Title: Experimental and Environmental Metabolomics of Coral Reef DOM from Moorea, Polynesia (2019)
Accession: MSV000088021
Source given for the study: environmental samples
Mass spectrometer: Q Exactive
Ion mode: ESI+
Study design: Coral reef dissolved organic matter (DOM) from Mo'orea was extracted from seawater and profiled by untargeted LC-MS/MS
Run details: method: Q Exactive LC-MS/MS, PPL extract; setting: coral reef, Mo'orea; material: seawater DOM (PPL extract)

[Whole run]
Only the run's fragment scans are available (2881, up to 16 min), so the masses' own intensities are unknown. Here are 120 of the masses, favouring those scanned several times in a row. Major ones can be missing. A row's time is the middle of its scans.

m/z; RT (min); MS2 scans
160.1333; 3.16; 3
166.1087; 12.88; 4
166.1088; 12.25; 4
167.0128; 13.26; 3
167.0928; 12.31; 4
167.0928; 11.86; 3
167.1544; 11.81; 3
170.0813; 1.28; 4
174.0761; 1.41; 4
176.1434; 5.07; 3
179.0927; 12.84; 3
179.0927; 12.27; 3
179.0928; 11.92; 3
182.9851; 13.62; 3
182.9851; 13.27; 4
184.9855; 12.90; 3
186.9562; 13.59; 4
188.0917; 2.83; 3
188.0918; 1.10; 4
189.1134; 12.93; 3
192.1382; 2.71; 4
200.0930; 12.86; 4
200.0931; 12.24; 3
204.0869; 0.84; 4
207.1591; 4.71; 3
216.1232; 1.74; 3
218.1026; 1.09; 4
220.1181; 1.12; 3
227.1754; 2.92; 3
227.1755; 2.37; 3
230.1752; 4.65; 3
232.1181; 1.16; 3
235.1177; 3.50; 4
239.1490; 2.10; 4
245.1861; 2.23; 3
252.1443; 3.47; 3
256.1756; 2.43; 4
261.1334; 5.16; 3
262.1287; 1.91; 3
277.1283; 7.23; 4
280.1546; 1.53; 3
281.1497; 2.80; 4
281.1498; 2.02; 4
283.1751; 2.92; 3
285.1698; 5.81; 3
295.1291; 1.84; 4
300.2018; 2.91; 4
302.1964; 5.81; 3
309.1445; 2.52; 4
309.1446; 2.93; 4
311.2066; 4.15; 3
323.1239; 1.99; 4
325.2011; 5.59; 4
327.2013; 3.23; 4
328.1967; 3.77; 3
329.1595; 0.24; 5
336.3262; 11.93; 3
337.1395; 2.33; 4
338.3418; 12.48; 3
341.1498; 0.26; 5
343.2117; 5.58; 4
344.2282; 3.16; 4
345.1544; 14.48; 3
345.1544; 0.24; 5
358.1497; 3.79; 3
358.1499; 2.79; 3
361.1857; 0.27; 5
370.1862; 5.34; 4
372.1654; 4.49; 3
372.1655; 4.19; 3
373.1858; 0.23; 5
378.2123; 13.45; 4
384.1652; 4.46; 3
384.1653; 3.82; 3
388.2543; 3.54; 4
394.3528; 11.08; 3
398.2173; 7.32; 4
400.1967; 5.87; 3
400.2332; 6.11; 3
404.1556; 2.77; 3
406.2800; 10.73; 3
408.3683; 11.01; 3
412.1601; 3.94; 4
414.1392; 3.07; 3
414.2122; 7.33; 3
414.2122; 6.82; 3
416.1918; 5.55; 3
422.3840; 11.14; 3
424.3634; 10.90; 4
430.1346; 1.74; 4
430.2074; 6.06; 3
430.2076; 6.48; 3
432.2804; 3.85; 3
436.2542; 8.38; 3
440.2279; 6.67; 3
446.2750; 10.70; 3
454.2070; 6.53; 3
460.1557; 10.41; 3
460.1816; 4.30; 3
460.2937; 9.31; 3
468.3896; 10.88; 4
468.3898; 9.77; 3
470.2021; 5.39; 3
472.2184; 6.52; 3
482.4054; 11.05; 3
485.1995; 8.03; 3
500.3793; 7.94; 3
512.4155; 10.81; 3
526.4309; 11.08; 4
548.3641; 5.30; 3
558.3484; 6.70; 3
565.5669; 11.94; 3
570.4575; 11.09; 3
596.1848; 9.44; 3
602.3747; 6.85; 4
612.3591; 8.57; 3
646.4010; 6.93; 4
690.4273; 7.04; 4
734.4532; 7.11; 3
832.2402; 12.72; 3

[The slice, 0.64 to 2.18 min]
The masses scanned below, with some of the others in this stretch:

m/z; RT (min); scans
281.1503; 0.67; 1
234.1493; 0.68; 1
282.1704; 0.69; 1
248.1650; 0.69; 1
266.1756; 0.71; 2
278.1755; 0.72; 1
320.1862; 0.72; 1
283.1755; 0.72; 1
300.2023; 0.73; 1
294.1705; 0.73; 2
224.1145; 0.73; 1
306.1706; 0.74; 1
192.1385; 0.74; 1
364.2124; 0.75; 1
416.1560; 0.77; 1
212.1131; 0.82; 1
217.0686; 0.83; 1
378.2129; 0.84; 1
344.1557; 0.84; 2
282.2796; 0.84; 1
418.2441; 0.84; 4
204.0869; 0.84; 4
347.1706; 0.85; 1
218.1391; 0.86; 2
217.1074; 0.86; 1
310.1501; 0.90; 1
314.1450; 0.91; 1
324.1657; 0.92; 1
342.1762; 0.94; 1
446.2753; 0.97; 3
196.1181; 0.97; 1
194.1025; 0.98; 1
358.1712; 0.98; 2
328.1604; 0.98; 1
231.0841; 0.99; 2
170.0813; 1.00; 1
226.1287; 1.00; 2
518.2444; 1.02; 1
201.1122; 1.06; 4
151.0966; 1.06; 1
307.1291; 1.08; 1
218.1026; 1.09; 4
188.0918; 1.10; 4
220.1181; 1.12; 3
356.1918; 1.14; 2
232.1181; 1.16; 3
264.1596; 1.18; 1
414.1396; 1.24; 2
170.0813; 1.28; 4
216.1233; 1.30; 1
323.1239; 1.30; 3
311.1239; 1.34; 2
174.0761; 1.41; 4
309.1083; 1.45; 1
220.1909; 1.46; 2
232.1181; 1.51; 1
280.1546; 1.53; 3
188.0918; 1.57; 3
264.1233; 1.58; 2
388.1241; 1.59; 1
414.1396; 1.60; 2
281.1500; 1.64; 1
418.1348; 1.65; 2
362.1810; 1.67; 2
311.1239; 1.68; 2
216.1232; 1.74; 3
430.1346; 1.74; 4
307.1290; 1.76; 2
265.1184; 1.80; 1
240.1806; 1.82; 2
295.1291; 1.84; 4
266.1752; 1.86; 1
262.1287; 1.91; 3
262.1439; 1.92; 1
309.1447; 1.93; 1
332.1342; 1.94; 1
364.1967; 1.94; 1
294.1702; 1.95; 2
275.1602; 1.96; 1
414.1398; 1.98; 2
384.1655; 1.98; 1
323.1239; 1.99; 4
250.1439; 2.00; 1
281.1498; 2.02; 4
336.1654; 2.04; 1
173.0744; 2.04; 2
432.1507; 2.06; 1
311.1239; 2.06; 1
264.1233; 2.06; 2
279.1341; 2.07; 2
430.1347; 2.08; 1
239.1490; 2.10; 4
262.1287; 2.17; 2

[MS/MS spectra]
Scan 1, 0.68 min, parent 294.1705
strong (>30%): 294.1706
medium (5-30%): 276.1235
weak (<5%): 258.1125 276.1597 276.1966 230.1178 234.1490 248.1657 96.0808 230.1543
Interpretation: The ion is C16H24NO4+. A better scan would help confirm this. Confidence 0.94.
Annotated peaks: 294.1706 = C16H24NO4+ (precursor); 276.1597 = C16H22NO3+ (loss of H2O); 234.1490 = C14H20NO2+ (loss of C2H4O2); 230.1543 = C15H20NO+ (loss of CH2O2 + H2O); 230.1178 = C14H16NO2+; 96.0808 = C6H10N+

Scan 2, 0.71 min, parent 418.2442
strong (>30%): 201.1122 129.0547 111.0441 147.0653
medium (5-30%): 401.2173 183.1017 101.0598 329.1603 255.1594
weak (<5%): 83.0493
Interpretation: The ion is C20H36NO8+. Confidence 1.00.
Annotated peaks: 401.2173 = C20H33O8+ (loss of NH3); 329.1603 = C16H25O7+ (loss of C4H11NO); 255.1594 = C14H23O4+; 201.1122 = C10H17O4+; 183.1017 = C10H15O3+; 147.0653 = C6H11O4+; 129.0547 = C6H9O3+; 111.0441 = C6H7O2+; 101.0598 = C5H9O2+; 83.0493 = C5H7O+

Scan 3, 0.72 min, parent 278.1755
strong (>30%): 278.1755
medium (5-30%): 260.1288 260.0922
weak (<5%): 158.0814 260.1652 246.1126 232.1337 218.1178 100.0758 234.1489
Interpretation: Best ion formula, uncertain: C16H24NO3+. Confidence 0.85.
Annotated peaks: 278.1755 = C16H24NO3+ (precursor); 260.1652 = C16H22NO2+ (loss of H2O); 234.1489 = C14H20NO2+ (loss of C2H4O); 232.1337 = C14H18NO2+ (loss of C2H6O); 218.1178 = C13H16NO2+ (loss of C3H8O); 158.0814 = C7H12NO3+; 100.0758 = C5H10NO+

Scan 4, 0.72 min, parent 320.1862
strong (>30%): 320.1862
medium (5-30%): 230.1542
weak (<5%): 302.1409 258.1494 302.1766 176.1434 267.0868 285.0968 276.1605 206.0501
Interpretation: Best ion formula, uncertain: C18H26NO4+. Confidence 0.85.
Annotated peaks: 320.1862 = C18H26NO4+ (precursor); 276.1605 = C16H22NO3+ (loss of C2H4O); 258.1494 = C16H20NO2+ (loss of C2H6O2); 230.1542 = C15H20NO+ (loss of C3H6O3); 176.1434 = C12H18N+

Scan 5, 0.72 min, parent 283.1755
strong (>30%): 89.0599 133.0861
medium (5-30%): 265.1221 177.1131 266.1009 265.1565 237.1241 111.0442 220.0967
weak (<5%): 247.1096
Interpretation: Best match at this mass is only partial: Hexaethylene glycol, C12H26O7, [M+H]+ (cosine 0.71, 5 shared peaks). Tentative formulas, best first: C12H27O7+, score 0.29. Fragments with one fitting formula: 133.0861 C6H13O3+, 89.0599 C4H9O2+. Possible markers: 133.0861 (polyethylene glycol unit), 89.0599 (polyethylene glycol unit).

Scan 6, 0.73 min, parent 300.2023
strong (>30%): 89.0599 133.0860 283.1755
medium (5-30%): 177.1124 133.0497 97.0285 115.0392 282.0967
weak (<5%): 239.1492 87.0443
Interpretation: C12H26O7, seen as [M+NH4]+; assigned to Hexaethylene glycol, OCCOCCOCCOCCOCCOCCO. Confidence 0.93.
Chance of each structure for C12H26O7 [M+NH4]+: 93% Hexaethylene glycol, OCCOCCOCCOCCOCCOCCO; 7% other
Annotated peaks: 283.1755 = C12H27O7+ (loss of NH3); 239.1492 = C10H23O6+ (*OCCOCCOCCOCCOCCO); 133.0860 = C6H13O3+ (*CCOCCOCCO); 133.0497 = C5H9O4+; 115.0392 = C5H7O3+; 97.0285 = C5H5O2+; 89.0599 = C4H9O2+ (*CCOCCO); 87.0443 = C4H7O2+

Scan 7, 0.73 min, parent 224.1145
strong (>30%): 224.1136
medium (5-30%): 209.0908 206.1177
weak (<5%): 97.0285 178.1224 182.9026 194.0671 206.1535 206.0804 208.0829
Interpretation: Best ion formula, uncertain: C9H14N5O2+. Confidence 0.62.
Annotated peaks: 224.1136 = C9H14N5O2+ (precursor); 209.0908 = C8H11N5O2+•; 208.0829 = C8H10N5O2+ (loss of CH4); 206.0804 = C9H10N4O2+•; 194.0671 = C7H8N5O2+ (loss of C2H6); 97.0285 = C5H5O2+

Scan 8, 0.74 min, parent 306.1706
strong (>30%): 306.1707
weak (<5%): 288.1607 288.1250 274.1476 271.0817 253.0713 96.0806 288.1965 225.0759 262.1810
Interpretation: C17H24NO4+; most likely C17H23NO4 as [M+H]+. No structure assigned.

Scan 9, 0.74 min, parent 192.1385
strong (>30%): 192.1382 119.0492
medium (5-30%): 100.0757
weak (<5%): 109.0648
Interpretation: The ion is C12H18NO+. Confidence 1.00.
Annotated peaks: 192.1382 = C12H18NO+ (precursor); 119.0492 = C8H7O+ (loss of C4H11N); 100.0757 = C5H10NO+ (loss of C7H8)

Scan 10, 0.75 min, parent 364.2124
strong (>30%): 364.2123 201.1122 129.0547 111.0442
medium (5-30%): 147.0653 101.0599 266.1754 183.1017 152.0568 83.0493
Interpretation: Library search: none. Tentative formulas, best first: C20H30NO5+, score 0.54. If C20H30NO5+: peaks explained: 266.1754 C15H24NO3+, 201.1122 C10H17O4+, 183.1017 C10H15O3+, 147.0653 C6H11O4+, 129.0547 C6H9O3+, 111.0442 C6H7O2+, 101.0599 C5H9O2+, 83.0493 C5H7O+.

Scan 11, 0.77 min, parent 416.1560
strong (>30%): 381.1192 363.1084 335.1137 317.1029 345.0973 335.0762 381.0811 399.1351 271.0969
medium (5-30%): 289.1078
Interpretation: C18H26NO10+; most likely C18H22O10 as [M+NH4]+. No structure assigned. Confidence 0.96.
Annotated peaks: 381.1192 = C18H21O9+ (loss of H2O + NH3); 363.1084 = C18H19O8+ (loss of 2 H2O + NH3); 345.0973 = C18H17O7+; 335.1137 = C17H19O7+; 335.0762 = C16H15O8+; 317.1029 = C17H17O6+; 289.1078 = C16H17O5+; 271.0969 = C16H15O4+

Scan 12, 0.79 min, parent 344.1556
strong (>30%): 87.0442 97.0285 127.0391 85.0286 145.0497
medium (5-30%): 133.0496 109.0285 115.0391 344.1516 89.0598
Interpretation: C12H26NO10+; most likely C12H22O10 as [M+NH4]+. No structure assigned. Confidence 0.99.
Annotated peaks: 344.1516 = C12H26NO10+ (precursor); 145.0497 = C6H9O4+; 133.0496 = C5H9O4+; 127.0391 = C6H7O3+; 115.0391 = C5H7O3+; 109.0285 = C6H5O2+; 97.0285 = C5H5O2+; 89.0598 = C4H9O2+; 87.0442 = C4H7O2+; 85.0286 = C4H5O2+

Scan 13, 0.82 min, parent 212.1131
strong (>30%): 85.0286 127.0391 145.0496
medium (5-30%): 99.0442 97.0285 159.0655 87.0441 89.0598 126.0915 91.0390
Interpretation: C7H18NO6+; most likely C7H14O6 as [M+NH4]+. No structure assigned. Confidence 0.99.
Annotated peaks: 159.0655 = C7H11O4+ (loss of 2 H2O + NH3); 145.0496 = C6H9O4+; 127.0391 = C6H7O3+; 99.0442 = C5H7O2+; 97.0285 = C5H5O2+; 91.0390 = C3H7O3+; 89.0598 = C4H9O2+; 87.0441 = C4H7O2+; 85.0286 = C4H5O2+

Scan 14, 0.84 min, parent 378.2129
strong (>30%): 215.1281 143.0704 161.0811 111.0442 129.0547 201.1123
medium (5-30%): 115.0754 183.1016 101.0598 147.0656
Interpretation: C17H32NO8+; most likely C17H28O8 as [M+NH4]+. No structure assigned. Confidence 1.00. Class: Carboxylic acids and derivatives.
Chance of each structure for C17H28O8 [M+NH4]+: 7% COC(=O)CCCCC(=O)OCCCCOC(=O)CCCCC(=O)O (in silico); 4% O=C(O)CCCCCC(=O)OCCCCOC(=O)CCCCC(=O)O (in silico); 89% other
Annotated peaks: 215.1281 = C11H19O4+; 201.1123 = C10H17O4+; 183.1016 = C10H15O3+; 161.0811 = C7H13O4+; 147.0656 = C6H11O4+; 143.0704 = C7H11O3+; 129.0547 = C6H9O3+; 115.0754 = C6H11O2+; 111.0442 = C6H7O2+; 101.0598 = C5H9O2+

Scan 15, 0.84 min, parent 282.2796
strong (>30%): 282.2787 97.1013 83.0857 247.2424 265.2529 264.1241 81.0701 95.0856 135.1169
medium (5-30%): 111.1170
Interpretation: C18H35NO, [M+H]+: FA 18:1 amide or an isomer (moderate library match). The chain is known only by its carbons and double bonds.
Annotated peaks: 282.2787 = C18H36NO+ (precursor); 265.2529 = C18H33O+ (loss of NH3); 247.2424 = C18H31+ (loss of H2O + NH3); 135.1169 = C10H15+; 111.1170 = C8H15+; 97.1013 = C7H13+; 95.0856 = C7H11+; 83.0857 = C6H11+; 81.0701 = C6H9+

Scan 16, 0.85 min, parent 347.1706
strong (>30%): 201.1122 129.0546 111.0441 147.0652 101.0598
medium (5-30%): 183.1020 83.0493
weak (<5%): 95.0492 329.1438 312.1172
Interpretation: C16H27O8+; most likely C16H26O8 as [M+H]+. No structure assigned. Confidence 0.92.
Chance of each structure for C16H26O8 [M+H]+: 28% 6-[4-(5-carboxypentanoyloxy)butoxy]-6-oxohexanoic acid, O=C(O)CCCCC(=O)OCCCCOC(=O)CCCCC(=O)O; 15% 6-[3-(5-carboxypentanoyloxy)butoxy]-6-oxohexanoic acid, CC(CCOC(=O)CCCCC(=O)O)OC(=O)CCCCC(=O)O; 5% CC(COC(=O)CCCCC(=O)O)COC(=O)CCCCC(=O)O; 52% other
Annotated peaks: 201.1122 = C10H17O4+; 183.1020 = C10H15O3+; 147.0652 = C6H11O4+; 129.0546 = C6H9O3+; 111.0441 = C6H7O2+; 101.0598 = C5H9O2+; 95.0492 = C6H7O+; 83.0493 = C5H7O+

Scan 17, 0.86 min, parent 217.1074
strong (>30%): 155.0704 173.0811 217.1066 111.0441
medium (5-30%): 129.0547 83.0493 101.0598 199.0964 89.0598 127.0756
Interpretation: The ion is C10H17O5+. Confidence 0.99.
Annotated peaks: 217.1066 = C10H17O5+ (precursor); 199.0964 = C10H15O4+ (loss of H2O); 173.0811 = C8H13O4+ (loss of C2H4O); 155.0704 = C8H11O3+ (loss of C2H6O2); 129.0547 = C6H9O3+ (loss of C4H8O2); 127.0756 = C7H11O2+ (loss of C3H6O3); 111.0441 = C6H7O2+; 101.0598 = C5H9O2+; 89.0598 = C4H9O2+; 83.0493 = C5H7O+

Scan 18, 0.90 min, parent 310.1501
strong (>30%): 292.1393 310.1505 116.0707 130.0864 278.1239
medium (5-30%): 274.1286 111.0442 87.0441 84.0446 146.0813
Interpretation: The ion is C12H24NO8+. Confidence 1.00.
Annotated peaks: 310.1505 = C12H24NO8+ (precursor); 292.1393 = C12H22NO7+ (loss of H2O); 278.1239 = C11H20NO7+ (loss of CH4O); 274.1286 = C12H20NO6+ (loss of 2 H2O); 146.0813 = C6H12NO3+; 130.0864 = C6H12NO2+; 116.0707 = C5H10NO2+; 111.0442 = C6H7O2+; 87.0441 = C4H7O2+; 84.0446 = C4H6NO+

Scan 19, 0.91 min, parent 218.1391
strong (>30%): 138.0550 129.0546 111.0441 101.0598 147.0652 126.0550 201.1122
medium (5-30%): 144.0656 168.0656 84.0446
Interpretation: The ion is C10H20NO4+. Confidence 1.00.
Annotated peaks: 201.1122 = C10H17O4+ (loss of NH3); 147.0652 = C6H11O4+ (loss of C4H9N); 144.0656 = C6H10NO3+ (loss of C4H10O); 138.0550 = C7H8NO2+; 129.0546 = C6H9O3+ (loss of C4H11NO); 111.0441 = C6H7O2+; 101.0598 = C5H9O2+; 84.0446 = C4H6NO+

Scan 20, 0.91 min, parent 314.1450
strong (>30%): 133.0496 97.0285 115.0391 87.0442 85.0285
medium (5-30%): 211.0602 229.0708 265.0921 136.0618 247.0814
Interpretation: C11H24NO9+; most likely C11H20O9 as [M+NH4]+. No structure assigned. Confidence 0.98. Class: Organooxygen compounds.
Annotated peaks: 265.0921 = C10H17O8+; 247.0814 = C10H15O7+; 229.0708 = C10H13O6+; 211.0602 = C10H11O5+; 133.0496 = C5H9O4+; 115.0391 = C5H7O3+; 97.0285 = C5H5O2+; 87.0442 = C4H7O2+; 85.0285 = C4H5O2+

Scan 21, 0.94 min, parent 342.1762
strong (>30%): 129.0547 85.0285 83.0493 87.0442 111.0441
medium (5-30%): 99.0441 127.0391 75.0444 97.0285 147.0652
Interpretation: C13H28NO9+; most likely C13H24O9 as [M+NH4]+. No structure assigned. Confidence 0.99.
Annotated peaks: 147.0652 = C6H11O4+; 129.0547 = C6H9O3+; 127.0391 = C6H7O3+; 111.0441 = C6H7O2+; 99.0441 = C5H7O2+; 97.0285 = C5H5O2+; 87.0442 = C4H7O2+; 85.0285 = C4H5O2+; 83.0493 = C5H7O+; 75.0444 = C3H7O2+

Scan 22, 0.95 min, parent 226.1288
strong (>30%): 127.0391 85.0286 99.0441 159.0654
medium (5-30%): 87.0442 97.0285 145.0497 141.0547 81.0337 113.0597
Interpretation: C8H20NO6+; most likely C8H16O6 as [M+NH4]+. No structure assigned. Confidence 0.98. Class: Organooxygen compounds.
Annotated peaks: 159.0654 = C7H11O4+; 145.0497 = C6H9O4+; 141.0547 = C7H9O3+; 127.0391 = C6H7O3+; 113.0597 = C6H9O2+; 99.0441 = C5H7O2+; 97.0285 = C5H5O2+; 87.0442 = C4H7O2+; 85.0286 = C4H5O2+; 81.0337 = C5H5O+

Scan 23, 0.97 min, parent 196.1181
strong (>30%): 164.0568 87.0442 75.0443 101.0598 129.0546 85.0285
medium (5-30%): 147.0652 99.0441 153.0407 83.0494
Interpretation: C7H18NO5+; most likely C7H14O5 as [M+NH4]+. No structure assigned. Confidence 0.93.
Chance of each structure for C7H14O5 [M+NH4]+: 4% 2-(dimethoxymethyl)oxolane-3,4-diol, COC(OC)C1OCC(O)C1O; 3% 5-(hydroxymethyl)-2,4-dimethoxyoxolan-3-ol, COC1OC(CO)C(OC)C1O; 3% 2-(hydroxymethyl)-4,5-dimethoxyoxolan-3-ol, COC1OC(CO)C(O)C1OC; 90% other
Annotated peaks: 147.0652 = C6H11O4+; 129.0546 = C6H9O3+; 101.0598 = C5H9O2+; 99.0441 = C5H7O2+; 87.0442 = C4H7O2+; 85.0285 = C4H5O2+; 83.0494 = C5H7O+; 75.0443 = C3H7O2+

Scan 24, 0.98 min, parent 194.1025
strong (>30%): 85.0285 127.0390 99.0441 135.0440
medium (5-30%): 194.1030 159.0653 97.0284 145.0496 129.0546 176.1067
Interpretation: C7H16NO5+; most likely C7H12O5 as [M+NH4]+. No structure assigned. Confidence 0.98.
Annotated peaks: 194.1030 = C7H16NO5+ (precursor); 159.0653 = C7H11O4+ (loss of H2O + NH3); 145.0496 = C6H9O4+; 129.0546 = C6H9O3+; 127.0390 = C6H7O3+; 99.0441 = C5H7O2+; 97.0284 = C5H5O2+; 85.0285 = C4H5O2+

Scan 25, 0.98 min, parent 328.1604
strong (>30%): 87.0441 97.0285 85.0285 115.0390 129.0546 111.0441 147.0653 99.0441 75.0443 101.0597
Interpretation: C12H26NO9+; most likely C12H22O9 as [M+NH4]+. No structure assigned. Confidence 0.97. Class: Organooxygen compounds.
Annotated peaks: 147.0653 = C6H11O4+; 129.0546 = C6H9O3+; 115.0390 = C5H7O3+; 111.0441 = C6H7O2+; 101.0597 = C5H9O2+; 99.0441 = C5H7O2+; 97.0285 = C5H5O2+; 87.0441 = C4H7O2+; 85.0285 = C4H5O2+; 75.0443 = C3H7O2+

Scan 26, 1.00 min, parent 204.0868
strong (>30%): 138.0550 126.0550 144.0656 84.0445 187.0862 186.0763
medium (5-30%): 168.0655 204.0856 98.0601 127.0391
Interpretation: The ion is C8H14NO5+. Confidence 1.00.
Annotated peaks: 204.0856 = C8H14NO5+ (precursor); 186.0763 = C8H12NO4+ (loss of H2O); 168.0655 = C8H10NO3+ (loss of 2 H2O); 144.0656 = C6H10NO3+ (loss of C2H4O2); 138.0550 = C7H8NO2+; 127.0391 = C6H7O3+ (loss of C2H7NO2); 126.0550 = C6H8NO2+ (loss of C2H6O3); 98.0601 = C5H8NO+; 84.0445 = C4H6NO+

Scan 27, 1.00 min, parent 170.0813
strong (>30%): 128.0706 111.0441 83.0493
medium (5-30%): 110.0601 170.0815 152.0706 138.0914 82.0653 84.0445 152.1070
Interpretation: The ion is C8H12NO3+. May be an in-source fragment. Confidence 1.00.
Annotated peaks: 170.0815 = C8H12NO3+ (precursor); 152.0706 = C8H10NO2+ (loss of H2O); 128.0706 = C6H10NO2+ (loss of C2H2O); 111.0441 = C6H7O2+ (loss of C2H5NO); 110.0601 = C6H8NO+ (loss of C2H4O2); 84.0445 = C4H6NO+ (loss of C4H6O2); 83.0493 = C5H7O+ (loss of C3H5NO2); 82.0653 = C5H8N+ (loss of C3H4O3)

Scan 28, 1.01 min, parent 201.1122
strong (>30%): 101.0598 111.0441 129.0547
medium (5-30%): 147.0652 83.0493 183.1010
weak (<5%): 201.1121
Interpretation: The ion is C10H17O4+. Confidence 1.00.
Annotated peaks: 201.1121 = C10H17O4+ (precursor); 183.1010 = C10H15O3+ (loss of H2O); 147.0652 = C6H11O4+ (loss of C4H6); 129.0547 = C6H9O3+ (loss of C4H8O); 111.0441 = C6H7O2+ (loss of C4H10O2); 101.0598 = C5H9O2+; 83.0493 = C5H7O+

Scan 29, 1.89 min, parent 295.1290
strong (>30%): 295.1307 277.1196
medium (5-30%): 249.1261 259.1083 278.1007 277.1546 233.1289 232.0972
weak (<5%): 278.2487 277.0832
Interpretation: The ion is C14H19N2O5+.

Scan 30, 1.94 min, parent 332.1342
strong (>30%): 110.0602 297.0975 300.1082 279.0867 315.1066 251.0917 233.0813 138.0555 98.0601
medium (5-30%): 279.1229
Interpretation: Best ion formula, uncertain: C14H22NO8+. Confidence 0.78.
Annotated peaks: 300.1082 = C13H18NO7+ (loss of CH4O); 297.0975 = C14H17O7+ (loss of H2O + NH3); 279.0867 = C14H15O6+ (loss of 2 H2O + NH3); 251.0917 = C13H15O5+; 233.0813 = C13H13O4+

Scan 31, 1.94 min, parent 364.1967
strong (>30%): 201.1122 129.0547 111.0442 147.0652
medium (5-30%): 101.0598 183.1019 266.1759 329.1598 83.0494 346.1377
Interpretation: [M+NH4]+ of C16H26O8; a weak lead is 6-[4-(5-carboxypentanoyloxy)butoxy]-6-oxohexanoic acid, O=C(O)CCCCC(=O)OCCCCOC(=O)CCCCC(=O)O or something close to it. Confidence 0.50. Class: Carboxylic acids and derivatives.
Chance of each structure for C16H26O8 [M+NH4]+: 40% 6-[4-(5-carboxypentanoyloxy)butoxy]-6-oxohexanoic acid, O=C(O)CCCCC(=O)OCCCCOC(=O)CCCCC(=O)O; 15% 6-[3-(5-carboxypentanoyloxy)butoxy]-6-oxohexanoic acid, CC(CCOC(=O)CCCCC(=O)O)OC(=O)CCCCC(=O)O; 45% other
Annotated peaks: 329.1598 = C16H25O7+ (loss of H2O + NH3); 266.1759 = C15H24NO3+; 201.1122 = C10H17O4+; 183.1019 = C10H15O3+; 147.0652 = C6H11O4+; 129.0547 = C6H9O3+; 111.0442 = C6H7O2+; 101.0598 = C5H9O2+; 83.0494 = C5H7O+

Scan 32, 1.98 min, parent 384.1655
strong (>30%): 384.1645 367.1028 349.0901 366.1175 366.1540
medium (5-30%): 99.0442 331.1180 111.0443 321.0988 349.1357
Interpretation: The ion is C18H26NO8+.

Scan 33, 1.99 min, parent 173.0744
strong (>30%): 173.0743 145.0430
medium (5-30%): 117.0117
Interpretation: C7H13N2OS+; most likely C7H12N2OS as [M+H]+. No structure assigned. Confidence 0.95.
Annotated peaks: 173.0743 = C7H13N2OS+ (precursor); 145.0430 = C5H9N2OS+ (loss of C2H4); 117.0117 = C3H5N2OS+ (loss of C4H8)

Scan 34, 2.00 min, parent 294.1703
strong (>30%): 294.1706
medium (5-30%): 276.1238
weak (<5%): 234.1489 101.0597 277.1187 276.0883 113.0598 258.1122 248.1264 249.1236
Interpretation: Best ion formula, uncertain: C16H24NO4+.

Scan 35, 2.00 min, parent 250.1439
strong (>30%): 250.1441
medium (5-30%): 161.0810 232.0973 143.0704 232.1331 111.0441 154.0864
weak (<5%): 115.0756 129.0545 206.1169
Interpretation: Best ion formula, uncertain: C14H20NO3+. Confidence 0.88.
Annotated peaks: 250.1441 = C14H20NO3+ (precursor); 232.1331 = C14H18NO2+ (loss of H2O); 206.1169 = C12H16NO2+ (loss of C2H4O); 154.0864 = C8H12NO2+ (loss of C6H8O); 143.0704 = C7H11O3+; 129.0545 = C6H9O3+; 115.0756 = C6H11O2+; 111.0441 = C6H7O2+

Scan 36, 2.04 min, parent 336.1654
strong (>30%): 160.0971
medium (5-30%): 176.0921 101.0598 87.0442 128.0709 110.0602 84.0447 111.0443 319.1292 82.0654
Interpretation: Best ion formula, uncertain: C14H26NO8+. A better scan would help confirm this. Confidence 0.71.
Annotated peaks: 176.0921 = C7H14NO4+; 160.0971 = C7H14NO3+; 128.0709 = C6H10NO2+; 111.0443 = C6H7O2+; 110.0602 = C6H8NO+; 101.0598 = C5H9O2+; 87.0442 = C4H7O2+; 84.0447 = C4H6NO+; 82.0654 = C5H8N+

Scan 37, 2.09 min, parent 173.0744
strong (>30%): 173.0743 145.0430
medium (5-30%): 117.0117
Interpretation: C7H13N2OS+; most likely C7H12N2OS as [M+H]+. No structure assigned. Confidence 0.95.
Annotated peaks: 173.0743 = C7H13N2OS+ (precursor); 145.0430 = C5H9N2OS+ (loss of C2H4); 117.0117 = C3H5N2OS+ (loss of C4H8)

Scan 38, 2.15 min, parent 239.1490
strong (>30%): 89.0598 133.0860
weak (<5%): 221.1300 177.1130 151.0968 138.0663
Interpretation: [M+H]+ of C10H22O6, probably pentaethylene glycol, OCCOCCOCCOCCOCCO. Confidence 0.89. Class: Organooxygen compounds.
Chance of each structure for C10H22O6 [M+H]+: 89% pentaethylene glycol, OCCOCCOCCOCCOCCO; 11% other
Annotated peaks: 177.1130 = C8H17O4+ (*CCOCCOCCOCCO); 133.0860 = C6H13O3+ (*CCOCCOCCO); 89.0598 = C4H9O2+ (*CCOCCO)

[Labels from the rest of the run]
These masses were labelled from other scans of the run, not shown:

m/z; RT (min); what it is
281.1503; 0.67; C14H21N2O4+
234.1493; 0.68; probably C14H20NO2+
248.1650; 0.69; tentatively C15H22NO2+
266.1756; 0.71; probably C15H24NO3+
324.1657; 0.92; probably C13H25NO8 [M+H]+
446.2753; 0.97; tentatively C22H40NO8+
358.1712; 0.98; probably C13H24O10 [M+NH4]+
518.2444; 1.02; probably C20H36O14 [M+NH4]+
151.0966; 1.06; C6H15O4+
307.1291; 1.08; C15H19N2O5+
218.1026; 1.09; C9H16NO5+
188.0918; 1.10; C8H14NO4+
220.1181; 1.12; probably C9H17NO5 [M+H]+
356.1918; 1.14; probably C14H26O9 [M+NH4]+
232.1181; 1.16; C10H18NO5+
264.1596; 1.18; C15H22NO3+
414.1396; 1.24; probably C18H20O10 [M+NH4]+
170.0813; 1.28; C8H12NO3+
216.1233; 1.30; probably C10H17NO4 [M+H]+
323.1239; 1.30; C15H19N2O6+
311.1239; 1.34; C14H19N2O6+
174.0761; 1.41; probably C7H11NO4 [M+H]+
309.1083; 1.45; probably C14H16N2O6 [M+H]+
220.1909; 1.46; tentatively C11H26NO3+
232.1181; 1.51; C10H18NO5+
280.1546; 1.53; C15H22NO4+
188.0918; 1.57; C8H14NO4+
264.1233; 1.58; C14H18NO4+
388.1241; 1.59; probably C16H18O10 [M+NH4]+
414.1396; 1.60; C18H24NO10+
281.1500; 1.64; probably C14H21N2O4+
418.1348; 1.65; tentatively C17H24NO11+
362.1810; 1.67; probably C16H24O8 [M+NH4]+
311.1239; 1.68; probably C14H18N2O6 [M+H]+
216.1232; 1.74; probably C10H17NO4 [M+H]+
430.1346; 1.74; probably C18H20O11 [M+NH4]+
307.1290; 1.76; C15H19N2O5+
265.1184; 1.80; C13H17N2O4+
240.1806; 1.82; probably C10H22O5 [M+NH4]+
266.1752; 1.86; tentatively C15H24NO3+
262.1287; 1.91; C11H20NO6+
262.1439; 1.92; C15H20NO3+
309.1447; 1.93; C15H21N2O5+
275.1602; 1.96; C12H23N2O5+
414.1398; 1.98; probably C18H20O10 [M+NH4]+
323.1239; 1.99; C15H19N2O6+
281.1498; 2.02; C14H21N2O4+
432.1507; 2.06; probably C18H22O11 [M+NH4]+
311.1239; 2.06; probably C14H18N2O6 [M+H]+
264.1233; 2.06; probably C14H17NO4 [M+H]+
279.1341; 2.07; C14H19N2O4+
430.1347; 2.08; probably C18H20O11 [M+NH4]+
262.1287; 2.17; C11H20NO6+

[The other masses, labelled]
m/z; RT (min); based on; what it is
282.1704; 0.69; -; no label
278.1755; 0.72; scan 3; tentatively C16H24NO3+
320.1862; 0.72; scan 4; tentatively C18H26NO4+
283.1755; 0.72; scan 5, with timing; probably [M+H]+ of the molecule that gives 300.2023 (Hexaethylene glycol), usually a lab contaminant
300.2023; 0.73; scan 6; Hexaethylene glycol, C12H26O7 [M+NH4]+, usually a lab contaminant
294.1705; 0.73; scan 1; probably C16H24NO4+
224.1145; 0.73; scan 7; tentatively C9H14N5O2+
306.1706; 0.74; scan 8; probably C17H23NO4 [M+H]+
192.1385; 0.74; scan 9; C12H18NO+
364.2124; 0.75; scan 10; no label
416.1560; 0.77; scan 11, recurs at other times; probably C18H22O10 [M+NH4]+ (perhaps background, or a peak's tail)
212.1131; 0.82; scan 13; probably C7H14O6 [M+NH4]+
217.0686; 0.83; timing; probably [M+Na]+ of the molecule that gives 212.1131 (C7H14O6)
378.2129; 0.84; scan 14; probably C17H28O8 [M+NH4]+
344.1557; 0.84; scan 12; probably C12H22O10 [M+NH4]+
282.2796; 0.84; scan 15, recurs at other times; tentatively FA 18:1 amide or an isomer, C18H35NO [M+H]+, usually a lab contaminant (perhaps background, or a peak's tail)
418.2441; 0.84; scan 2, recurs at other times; C20H36NO8+ (perhaps background, or a peak's tail)
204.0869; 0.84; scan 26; C8H14NO5+
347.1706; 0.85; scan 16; probably C16H26O8 [M+H]+
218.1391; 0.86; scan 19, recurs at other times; C10H20NO4+ (perhaps background, or a peak's tail)
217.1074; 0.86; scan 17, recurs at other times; C10H17O5+ (perhaps background, or a peak's tail)
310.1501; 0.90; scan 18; C12H24NO8+
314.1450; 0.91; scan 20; probably C11H20O9 [M+NH4]+
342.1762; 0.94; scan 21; probably C13H24O9 [M+NH4]+
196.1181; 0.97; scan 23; probably C7H14O5 [M+NH4]+
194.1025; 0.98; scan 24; probably C7H12O5 [M+NH4]+
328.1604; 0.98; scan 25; probably C12H22O9 [M+NH4]+
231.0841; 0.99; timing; probably [M+Na]+ of the molecule that gives 226.1287 (C8H16O6)
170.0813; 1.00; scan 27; C8H12NO3+
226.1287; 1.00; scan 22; probably C8H16O6 [M+NH4]+
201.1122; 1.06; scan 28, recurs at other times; C10H17O4+ (perhaps background, or a peak's tail)
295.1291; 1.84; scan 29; probably C14H19N2O5+
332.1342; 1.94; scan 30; tentatively C14H22NO8+
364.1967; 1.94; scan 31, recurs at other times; tentatively 6-[4-(5-carboxypentanoyloxy)butoxy]-6-oxohexanoic acid or an isomer, C16H26O8 [M+NH4]+, usually a lab contaminant (perhaps background, or a peak's tail)
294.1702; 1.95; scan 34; tentatively C16H24NO4+
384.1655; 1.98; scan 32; probably C18H26NO8+
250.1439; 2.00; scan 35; tentatively C14H20NO3+
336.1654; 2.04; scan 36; tentatively C14H26NO8+
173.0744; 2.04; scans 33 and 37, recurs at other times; probably C7H12N2OS [M+H]+ (perhaps background, or a peak's tail)
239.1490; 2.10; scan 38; likely pentaethylene glycol, C10H22O6 [M+H]+, usually a lab contaminant

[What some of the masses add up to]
- At 0.73 min, 2 masses probably come from one molecule, Hexaethylene glycol (C12H26O7), usually a lab contaminant: 300.2023 [M+NH4]+ and 283.1755 [M+H]+.
- At 0.82 min, 2 masses probably come from one molecule, C7H14O6: 212.1131 [M+NH4]+ and 217.0686 [M+Na]+.
- At 1.00 min, 2 masses probably come from one molecule, C8H16O6: 226.1287 [M+NH4]+ and 231.0841 [M+Na]+.